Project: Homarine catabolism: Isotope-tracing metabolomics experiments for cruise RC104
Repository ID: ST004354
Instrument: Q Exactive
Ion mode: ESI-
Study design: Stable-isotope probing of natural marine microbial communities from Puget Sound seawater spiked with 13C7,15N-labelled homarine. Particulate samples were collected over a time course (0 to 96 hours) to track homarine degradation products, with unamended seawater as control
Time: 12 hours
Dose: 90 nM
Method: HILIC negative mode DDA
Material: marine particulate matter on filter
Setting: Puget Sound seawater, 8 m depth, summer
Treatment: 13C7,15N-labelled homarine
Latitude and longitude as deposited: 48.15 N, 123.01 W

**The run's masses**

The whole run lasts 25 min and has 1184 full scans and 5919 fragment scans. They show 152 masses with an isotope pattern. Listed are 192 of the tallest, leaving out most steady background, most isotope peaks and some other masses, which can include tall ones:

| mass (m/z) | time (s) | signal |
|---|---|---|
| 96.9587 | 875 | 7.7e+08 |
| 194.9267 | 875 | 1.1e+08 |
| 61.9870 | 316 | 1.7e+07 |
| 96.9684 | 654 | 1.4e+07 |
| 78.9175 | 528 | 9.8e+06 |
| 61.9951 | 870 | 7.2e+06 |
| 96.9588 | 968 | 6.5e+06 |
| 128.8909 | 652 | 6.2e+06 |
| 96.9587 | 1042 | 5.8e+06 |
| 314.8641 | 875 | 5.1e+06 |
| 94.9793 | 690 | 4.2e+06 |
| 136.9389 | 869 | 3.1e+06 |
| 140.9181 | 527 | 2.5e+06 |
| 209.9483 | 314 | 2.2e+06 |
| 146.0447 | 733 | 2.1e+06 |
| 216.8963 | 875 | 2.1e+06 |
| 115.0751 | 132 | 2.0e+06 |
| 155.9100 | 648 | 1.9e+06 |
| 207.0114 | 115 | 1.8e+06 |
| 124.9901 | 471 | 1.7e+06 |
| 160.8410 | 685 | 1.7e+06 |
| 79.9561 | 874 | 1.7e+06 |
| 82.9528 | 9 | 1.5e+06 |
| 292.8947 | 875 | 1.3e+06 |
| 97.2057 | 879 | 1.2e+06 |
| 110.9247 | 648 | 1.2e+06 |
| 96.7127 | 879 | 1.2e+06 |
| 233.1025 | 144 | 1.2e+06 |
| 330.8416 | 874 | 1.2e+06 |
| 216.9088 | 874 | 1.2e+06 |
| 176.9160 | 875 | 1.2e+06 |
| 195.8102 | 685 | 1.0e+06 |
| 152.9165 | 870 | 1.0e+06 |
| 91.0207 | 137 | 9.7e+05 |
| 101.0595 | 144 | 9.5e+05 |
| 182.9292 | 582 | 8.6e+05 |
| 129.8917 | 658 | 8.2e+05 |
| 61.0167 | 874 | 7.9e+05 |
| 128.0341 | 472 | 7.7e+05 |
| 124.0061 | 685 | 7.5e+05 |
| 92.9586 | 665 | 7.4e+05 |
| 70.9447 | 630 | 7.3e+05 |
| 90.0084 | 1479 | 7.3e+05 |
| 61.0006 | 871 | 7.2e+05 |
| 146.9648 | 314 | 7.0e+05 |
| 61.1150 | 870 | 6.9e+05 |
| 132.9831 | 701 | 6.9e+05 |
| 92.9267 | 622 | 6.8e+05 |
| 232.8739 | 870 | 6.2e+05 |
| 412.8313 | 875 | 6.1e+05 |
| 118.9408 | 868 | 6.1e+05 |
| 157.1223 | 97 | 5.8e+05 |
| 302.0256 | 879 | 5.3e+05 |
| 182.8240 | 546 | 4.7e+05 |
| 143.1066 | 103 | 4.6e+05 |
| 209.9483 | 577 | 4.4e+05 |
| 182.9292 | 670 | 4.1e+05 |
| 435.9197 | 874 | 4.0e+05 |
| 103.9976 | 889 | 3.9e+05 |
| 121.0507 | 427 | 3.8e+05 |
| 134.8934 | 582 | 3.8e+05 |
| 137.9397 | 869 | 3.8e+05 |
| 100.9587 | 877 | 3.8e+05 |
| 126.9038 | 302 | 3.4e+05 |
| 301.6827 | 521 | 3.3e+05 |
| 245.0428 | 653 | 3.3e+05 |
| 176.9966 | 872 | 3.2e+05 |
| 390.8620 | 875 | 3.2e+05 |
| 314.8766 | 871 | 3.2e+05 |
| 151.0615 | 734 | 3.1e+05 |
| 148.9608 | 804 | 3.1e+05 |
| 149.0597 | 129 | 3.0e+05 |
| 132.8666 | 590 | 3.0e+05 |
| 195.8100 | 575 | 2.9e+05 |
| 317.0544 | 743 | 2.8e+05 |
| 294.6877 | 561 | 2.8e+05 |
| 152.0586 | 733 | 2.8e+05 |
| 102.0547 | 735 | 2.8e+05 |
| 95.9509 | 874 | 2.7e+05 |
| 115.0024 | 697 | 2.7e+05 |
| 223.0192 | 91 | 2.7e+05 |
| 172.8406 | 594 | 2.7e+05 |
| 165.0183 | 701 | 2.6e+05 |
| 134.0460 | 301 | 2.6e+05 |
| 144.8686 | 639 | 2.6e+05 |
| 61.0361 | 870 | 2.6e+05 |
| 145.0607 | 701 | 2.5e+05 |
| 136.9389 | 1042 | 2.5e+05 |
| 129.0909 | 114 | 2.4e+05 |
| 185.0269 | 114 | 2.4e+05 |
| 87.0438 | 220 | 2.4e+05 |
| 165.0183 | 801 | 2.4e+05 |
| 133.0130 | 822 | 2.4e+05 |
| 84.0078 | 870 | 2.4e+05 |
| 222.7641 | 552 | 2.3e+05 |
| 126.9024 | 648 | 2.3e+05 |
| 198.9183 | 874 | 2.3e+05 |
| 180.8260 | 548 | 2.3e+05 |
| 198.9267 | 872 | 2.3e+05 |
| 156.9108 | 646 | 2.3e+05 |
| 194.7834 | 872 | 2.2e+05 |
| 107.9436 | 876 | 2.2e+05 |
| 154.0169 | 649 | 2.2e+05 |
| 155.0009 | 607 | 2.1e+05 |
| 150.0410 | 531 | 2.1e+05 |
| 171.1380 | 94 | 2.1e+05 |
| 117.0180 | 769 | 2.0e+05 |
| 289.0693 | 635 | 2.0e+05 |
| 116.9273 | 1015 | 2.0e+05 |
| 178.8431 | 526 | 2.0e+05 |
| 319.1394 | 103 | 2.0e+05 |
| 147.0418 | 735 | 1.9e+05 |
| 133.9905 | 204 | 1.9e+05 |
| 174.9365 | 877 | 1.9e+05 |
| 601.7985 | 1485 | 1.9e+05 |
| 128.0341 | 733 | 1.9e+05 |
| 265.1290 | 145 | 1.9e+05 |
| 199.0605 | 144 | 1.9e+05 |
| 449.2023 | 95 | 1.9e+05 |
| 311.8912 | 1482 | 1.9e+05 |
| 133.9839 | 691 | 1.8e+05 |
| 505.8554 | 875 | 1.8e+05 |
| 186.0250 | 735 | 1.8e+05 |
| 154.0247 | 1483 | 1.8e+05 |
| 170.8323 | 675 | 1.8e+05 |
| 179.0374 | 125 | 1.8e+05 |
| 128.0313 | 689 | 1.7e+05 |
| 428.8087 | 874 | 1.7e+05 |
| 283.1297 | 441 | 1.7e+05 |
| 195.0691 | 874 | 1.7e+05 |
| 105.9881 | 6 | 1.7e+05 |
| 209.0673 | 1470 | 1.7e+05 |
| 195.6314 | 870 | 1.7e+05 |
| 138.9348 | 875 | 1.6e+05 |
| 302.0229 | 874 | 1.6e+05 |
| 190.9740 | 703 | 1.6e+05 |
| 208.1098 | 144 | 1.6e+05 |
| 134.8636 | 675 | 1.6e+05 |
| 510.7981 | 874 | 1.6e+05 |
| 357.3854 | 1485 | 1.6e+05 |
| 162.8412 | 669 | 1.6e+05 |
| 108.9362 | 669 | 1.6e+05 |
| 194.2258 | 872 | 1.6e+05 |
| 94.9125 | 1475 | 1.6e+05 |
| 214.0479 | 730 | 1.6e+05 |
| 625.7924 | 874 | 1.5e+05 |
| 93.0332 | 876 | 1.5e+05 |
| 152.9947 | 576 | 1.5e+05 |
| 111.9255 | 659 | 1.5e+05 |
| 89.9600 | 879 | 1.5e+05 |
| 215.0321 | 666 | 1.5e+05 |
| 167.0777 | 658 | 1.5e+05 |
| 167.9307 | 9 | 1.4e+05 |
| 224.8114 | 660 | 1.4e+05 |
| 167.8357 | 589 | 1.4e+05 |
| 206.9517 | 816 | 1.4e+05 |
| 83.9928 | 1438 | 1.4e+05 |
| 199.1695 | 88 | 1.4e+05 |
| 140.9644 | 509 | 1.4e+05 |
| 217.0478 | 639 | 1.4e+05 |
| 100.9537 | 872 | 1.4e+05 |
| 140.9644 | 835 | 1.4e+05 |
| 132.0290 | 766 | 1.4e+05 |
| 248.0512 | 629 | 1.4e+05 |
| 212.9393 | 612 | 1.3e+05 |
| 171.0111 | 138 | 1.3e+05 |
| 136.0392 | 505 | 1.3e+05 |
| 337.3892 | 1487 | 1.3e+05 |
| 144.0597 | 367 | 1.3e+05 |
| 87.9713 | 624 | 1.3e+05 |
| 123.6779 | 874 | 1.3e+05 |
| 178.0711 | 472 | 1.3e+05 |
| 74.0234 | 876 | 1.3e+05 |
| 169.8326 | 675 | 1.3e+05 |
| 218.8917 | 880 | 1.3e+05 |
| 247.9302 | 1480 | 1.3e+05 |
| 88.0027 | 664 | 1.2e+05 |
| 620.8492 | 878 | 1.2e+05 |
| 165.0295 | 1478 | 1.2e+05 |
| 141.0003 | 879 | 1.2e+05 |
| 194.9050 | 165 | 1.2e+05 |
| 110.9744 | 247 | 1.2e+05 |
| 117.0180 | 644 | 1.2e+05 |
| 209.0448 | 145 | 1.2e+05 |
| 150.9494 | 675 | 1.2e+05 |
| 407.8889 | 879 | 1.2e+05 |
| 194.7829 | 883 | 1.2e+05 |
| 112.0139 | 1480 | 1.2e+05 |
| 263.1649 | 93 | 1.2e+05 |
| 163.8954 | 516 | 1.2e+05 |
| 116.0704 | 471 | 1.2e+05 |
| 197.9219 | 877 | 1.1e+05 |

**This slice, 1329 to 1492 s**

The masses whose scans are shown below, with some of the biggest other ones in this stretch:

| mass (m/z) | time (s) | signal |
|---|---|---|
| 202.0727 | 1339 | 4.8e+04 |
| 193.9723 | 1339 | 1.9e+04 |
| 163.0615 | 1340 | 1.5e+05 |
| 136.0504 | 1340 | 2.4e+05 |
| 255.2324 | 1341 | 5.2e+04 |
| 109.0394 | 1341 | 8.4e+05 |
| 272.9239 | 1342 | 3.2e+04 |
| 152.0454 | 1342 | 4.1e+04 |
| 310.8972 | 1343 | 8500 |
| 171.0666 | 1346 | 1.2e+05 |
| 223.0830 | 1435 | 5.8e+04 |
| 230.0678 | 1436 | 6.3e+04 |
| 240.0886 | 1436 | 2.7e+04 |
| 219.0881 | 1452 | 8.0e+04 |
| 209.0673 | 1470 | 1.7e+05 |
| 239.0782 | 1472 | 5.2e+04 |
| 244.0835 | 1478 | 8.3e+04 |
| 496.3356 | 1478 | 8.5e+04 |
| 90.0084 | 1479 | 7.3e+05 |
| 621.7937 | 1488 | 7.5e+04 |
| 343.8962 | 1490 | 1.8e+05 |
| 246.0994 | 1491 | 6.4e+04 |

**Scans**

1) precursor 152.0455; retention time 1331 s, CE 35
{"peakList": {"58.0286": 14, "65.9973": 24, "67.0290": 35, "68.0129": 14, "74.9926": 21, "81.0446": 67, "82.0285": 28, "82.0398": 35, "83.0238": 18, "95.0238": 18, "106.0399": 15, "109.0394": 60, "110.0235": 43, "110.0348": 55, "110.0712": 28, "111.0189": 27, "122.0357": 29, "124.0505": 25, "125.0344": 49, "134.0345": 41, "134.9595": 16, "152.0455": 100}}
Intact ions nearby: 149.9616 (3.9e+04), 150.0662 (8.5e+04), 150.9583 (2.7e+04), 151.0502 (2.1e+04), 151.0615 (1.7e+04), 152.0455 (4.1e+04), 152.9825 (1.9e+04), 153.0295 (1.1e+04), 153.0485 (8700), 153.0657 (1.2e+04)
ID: Mass differences fit H2O to 134.0345, HCN to 125.0344, C2H2O to 110.0348, HNCO to 109.0394. Low-mass fragments fit 122.0357 C5H4N3O-. No confident formula. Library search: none.

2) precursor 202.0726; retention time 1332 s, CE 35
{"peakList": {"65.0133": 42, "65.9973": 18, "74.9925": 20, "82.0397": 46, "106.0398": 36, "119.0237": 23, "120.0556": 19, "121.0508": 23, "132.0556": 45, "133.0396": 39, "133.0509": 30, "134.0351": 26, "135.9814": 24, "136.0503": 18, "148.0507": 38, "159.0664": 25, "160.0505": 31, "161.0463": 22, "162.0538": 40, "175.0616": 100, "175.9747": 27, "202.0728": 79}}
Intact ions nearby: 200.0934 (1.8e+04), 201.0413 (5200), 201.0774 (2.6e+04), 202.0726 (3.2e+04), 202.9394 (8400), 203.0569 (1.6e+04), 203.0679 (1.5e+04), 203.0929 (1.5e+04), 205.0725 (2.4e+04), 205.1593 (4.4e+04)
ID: Composition C9H8N5O-; not identified further. A better scan would help confirm this.

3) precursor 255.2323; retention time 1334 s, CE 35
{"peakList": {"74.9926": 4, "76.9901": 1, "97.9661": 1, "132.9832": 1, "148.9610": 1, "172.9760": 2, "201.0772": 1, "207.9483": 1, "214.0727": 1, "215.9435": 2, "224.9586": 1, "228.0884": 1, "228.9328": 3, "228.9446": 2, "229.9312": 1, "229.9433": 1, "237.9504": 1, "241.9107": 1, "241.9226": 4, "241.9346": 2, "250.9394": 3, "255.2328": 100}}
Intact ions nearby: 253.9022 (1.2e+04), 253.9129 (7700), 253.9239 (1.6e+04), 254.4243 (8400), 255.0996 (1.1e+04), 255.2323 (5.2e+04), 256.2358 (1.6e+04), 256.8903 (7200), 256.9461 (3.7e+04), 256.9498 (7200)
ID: Composition C16H31O2-; not identified further.

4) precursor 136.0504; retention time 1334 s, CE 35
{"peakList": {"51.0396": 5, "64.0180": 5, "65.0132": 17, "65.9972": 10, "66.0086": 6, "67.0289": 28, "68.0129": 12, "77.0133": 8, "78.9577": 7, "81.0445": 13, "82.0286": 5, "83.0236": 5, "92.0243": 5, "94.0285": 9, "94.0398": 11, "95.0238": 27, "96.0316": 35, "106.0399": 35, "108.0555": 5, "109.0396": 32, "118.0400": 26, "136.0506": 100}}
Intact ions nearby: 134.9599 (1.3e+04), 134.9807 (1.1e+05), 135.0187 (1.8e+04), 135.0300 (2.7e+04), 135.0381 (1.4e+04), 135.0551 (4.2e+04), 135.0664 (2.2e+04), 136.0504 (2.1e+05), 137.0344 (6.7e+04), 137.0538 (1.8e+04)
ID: Mass differences fit H2O to 118.0400, HCN to 109.0396, CH2O to 106.0399, C2H2O to 94.0398. No confident formula. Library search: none.

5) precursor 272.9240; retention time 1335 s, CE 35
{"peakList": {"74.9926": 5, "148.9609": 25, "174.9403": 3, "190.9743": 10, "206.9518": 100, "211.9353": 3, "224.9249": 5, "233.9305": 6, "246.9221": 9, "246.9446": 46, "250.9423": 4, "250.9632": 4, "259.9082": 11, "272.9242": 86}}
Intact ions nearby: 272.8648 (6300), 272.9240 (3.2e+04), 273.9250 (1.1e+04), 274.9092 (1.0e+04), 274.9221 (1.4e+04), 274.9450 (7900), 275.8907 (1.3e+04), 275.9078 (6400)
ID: Likely inorganic or metal-containing ion.

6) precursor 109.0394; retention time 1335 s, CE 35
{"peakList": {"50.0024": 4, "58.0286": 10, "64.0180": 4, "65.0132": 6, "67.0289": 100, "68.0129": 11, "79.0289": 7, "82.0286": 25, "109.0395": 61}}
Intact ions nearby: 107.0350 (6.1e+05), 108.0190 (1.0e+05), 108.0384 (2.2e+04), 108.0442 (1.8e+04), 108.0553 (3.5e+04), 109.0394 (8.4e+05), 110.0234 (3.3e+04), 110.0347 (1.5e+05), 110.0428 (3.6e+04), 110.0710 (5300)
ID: Mass differences fit HCN to 82.0286, C2H2O to 67.0289. No confident formula. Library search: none.

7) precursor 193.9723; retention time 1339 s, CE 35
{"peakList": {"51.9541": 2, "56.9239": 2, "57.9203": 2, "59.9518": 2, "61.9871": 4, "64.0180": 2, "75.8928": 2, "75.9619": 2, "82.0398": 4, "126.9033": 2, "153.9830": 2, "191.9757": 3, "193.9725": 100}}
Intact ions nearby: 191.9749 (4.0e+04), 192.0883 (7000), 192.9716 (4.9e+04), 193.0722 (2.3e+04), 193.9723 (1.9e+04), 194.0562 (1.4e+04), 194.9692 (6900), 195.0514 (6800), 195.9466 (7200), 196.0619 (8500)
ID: Likely inorganic or metal-containing ion.

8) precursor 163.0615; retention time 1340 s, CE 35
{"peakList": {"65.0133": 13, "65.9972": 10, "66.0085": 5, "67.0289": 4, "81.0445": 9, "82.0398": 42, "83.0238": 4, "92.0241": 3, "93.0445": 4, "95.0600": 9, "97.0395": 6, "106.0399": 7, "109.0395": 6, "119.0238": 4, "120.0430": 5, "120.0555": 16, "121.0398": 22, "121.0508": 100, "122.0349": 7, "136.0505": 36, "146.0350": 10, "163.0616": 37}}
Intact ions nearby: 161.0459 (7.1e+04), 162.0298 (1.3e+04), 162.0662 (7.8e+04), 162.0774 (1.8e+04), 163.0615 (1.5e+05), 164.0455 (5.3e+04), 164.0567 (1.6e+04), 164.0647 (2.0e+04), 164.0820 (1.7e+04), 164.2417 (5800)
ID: Tentative composition C7H7N4O-. Another ion of the same compound would help confirm this.

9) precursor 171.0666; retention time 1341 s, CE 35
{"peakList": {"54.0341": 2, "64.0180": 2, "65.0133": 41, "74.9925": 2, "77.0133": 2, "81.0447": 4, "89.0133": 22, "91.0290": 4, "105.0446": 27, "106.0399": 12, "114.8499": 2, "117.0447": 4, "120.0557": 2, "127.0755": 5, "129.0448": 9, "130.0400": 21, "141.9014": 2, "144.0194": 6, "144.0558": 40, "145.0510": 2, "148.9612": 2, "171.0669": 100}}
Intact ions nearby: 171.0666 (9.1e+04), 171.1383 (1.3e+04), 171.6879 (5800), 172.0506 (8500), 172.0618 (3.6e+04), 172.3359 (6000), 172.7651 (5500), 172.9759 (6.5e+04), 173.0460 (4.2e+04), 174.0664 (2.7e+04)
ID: Tentative composition C9H7N4-. The call may need more than this one scan.

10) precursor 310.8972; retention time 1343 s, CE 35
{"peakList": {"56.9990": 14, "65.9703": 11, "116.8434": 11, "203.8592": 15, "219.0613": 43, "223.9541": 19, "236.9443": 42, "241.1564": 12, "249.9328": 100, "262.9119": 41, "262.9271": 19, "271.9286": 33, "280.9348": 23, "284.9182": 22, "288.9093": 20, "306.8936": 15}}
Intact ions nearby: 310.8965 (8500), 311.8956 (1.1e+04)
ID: Likely inorganic or metal-containing ion.

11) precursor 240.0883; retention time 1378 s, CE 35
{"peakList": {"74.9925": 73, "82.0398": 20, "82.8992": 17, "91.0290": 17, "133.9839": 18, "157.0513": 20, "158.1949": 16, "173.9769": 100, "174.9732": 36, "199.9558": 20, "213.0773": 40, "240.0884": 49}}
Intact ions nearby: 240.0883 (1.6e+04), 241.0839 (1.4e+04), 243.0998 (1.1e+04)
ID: Mass differences fit HCN to 213.0773. Low-mass fragments fit 157.0513 C7H9O4-. No confident formula. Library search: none.

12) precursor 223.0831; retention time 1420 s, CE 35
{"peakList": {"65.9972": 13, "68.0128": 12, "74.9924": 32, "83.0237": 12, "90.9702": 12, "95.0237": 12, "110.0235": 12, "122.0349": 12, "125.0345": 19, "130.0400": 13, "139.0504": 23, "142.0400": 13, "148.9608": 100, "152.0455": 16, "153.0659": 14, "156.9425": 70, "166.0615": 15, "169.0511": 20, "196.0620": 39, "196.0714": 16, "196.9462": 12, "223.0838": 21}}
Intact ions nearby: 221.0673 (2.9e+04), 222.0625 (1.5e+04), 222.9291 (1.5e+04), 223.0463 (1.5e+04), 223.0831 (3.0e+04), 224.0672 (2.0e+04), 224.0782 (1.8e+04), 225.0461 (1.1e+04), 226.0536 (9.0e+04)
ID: No confident formula. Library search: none. The spectrum may be mixed.

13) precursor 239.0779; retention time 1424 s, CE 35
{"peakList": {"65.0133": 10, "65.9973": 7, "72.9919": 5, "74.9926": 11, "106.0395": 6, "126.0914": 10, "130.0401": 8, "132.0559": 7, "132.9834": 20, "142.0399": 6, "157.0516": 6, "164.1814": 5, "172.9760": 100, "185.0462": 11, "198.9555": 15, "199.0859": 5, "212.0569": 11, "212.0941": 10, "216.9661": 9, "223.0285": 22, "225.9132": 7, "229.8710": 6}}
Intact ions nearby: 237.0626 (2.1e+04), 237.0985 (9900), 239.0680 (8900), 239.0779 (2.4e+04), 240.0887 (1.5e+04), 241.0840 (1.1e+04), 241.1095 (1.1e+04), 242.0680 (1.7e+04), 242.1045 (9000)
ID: Tentative composition C9H11N4O4-. Another ion of the same compound would help confirm this. Much of the strong signal is not assigned to this ion.

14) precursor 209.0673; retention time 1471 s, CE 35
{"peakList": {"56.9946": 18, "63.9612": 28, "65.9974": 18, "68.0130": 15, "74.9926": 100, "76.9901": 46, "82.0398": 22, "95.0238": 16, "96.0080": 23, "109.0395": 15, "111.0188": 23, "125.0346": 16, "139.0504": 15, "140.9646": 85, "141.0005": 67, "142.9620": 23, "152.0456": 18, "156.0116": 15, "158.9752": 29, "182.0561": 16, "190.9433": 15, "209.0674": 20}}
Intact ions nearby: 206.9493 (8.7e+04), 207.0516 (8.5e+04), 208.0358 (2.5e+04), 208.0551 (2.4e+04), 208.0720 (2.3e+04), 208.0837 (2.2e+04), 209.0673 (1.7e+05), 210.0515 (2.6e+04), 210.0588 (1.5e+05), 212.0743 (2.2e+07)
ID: Mass differences fit HCN to 182.0561. No confident formula. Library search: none.

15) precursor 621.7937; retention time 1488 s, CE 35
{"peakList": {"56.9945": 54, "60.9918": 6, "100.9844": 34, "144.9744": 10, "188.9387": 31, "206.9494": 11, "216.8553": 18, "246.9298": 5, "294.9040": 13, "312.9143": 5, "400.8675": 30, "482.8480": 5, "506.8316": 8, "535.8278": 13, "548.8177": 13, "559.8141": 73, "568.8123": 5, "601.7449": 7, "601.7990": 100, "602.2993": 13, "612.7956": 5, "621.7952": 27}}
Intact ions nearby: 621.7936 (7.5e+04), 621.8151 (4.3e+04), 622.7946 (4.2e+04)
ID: Likely inorganic or metal-containing ion.

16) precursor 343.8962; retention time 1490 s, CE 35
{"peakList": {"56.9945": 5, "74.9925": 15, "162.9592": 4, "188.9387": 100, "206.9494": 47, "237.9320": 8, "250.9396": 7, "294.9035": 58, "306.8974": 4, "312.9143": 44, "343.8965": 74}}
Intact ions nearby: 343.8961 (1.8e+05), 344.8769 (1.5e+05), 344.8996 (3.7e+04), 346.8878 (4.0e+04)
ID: Likely inorganic or metal-containing ion.

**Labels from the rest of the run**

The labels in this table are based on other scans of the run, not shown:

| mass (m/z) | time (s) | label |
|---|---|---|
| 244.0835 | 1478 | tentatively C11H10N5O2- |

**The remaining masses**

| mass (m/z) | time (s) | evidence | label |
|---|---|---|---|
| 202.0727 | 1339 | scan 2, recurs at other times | probably C9H8N5O- (perhaps background, or a peak's tail) |
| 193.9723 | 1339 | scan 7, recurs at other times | probably an inorganic or metal-containing ion (perhaps background, or a peak's tail) |
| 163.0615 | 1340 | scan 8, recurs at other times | tentatively C7H7N4O- (perhaps background, or a peak's tail) |
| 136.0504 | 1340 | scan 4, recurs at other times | not assigned (perhaps background, or a peak's tail) |
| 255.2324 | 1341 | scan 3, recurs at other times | probably C16H31O2- (perhaps background, or a peak's tail) |
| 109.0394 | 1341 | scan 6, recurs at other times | not assigned (perhaps background, or a peak's tail) |
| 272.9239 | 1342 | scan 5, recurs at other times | probably an inorganic or metal-containing ion (perhaps background, or a peak's tail) |
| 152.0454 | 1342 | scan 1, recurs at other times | not assigned (perhaps background, or a peak's tail) |
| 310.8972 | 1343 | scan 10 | probably an inorganic or metal-containing ion |
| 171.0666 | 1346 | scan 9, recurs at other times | tentatively C9H7N4- (perhaps background, or a peak's tail) |
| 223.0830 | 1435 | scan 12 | not assigned |
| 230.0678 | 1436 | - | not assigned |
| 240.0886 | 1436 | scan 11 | not assigned |
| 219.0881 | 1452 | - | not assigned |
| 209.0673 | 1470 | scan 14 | not assigned |
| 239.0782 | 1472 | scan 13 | tentatively C9H11N4O4- (the spectrum may be mixed) |
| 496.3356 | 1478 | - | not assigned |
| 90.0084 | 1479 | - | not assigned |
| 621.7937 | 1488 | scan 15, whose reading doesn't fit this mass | not assigned |
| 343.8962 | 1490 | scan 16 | probably an inorganic or metal-containing ion |
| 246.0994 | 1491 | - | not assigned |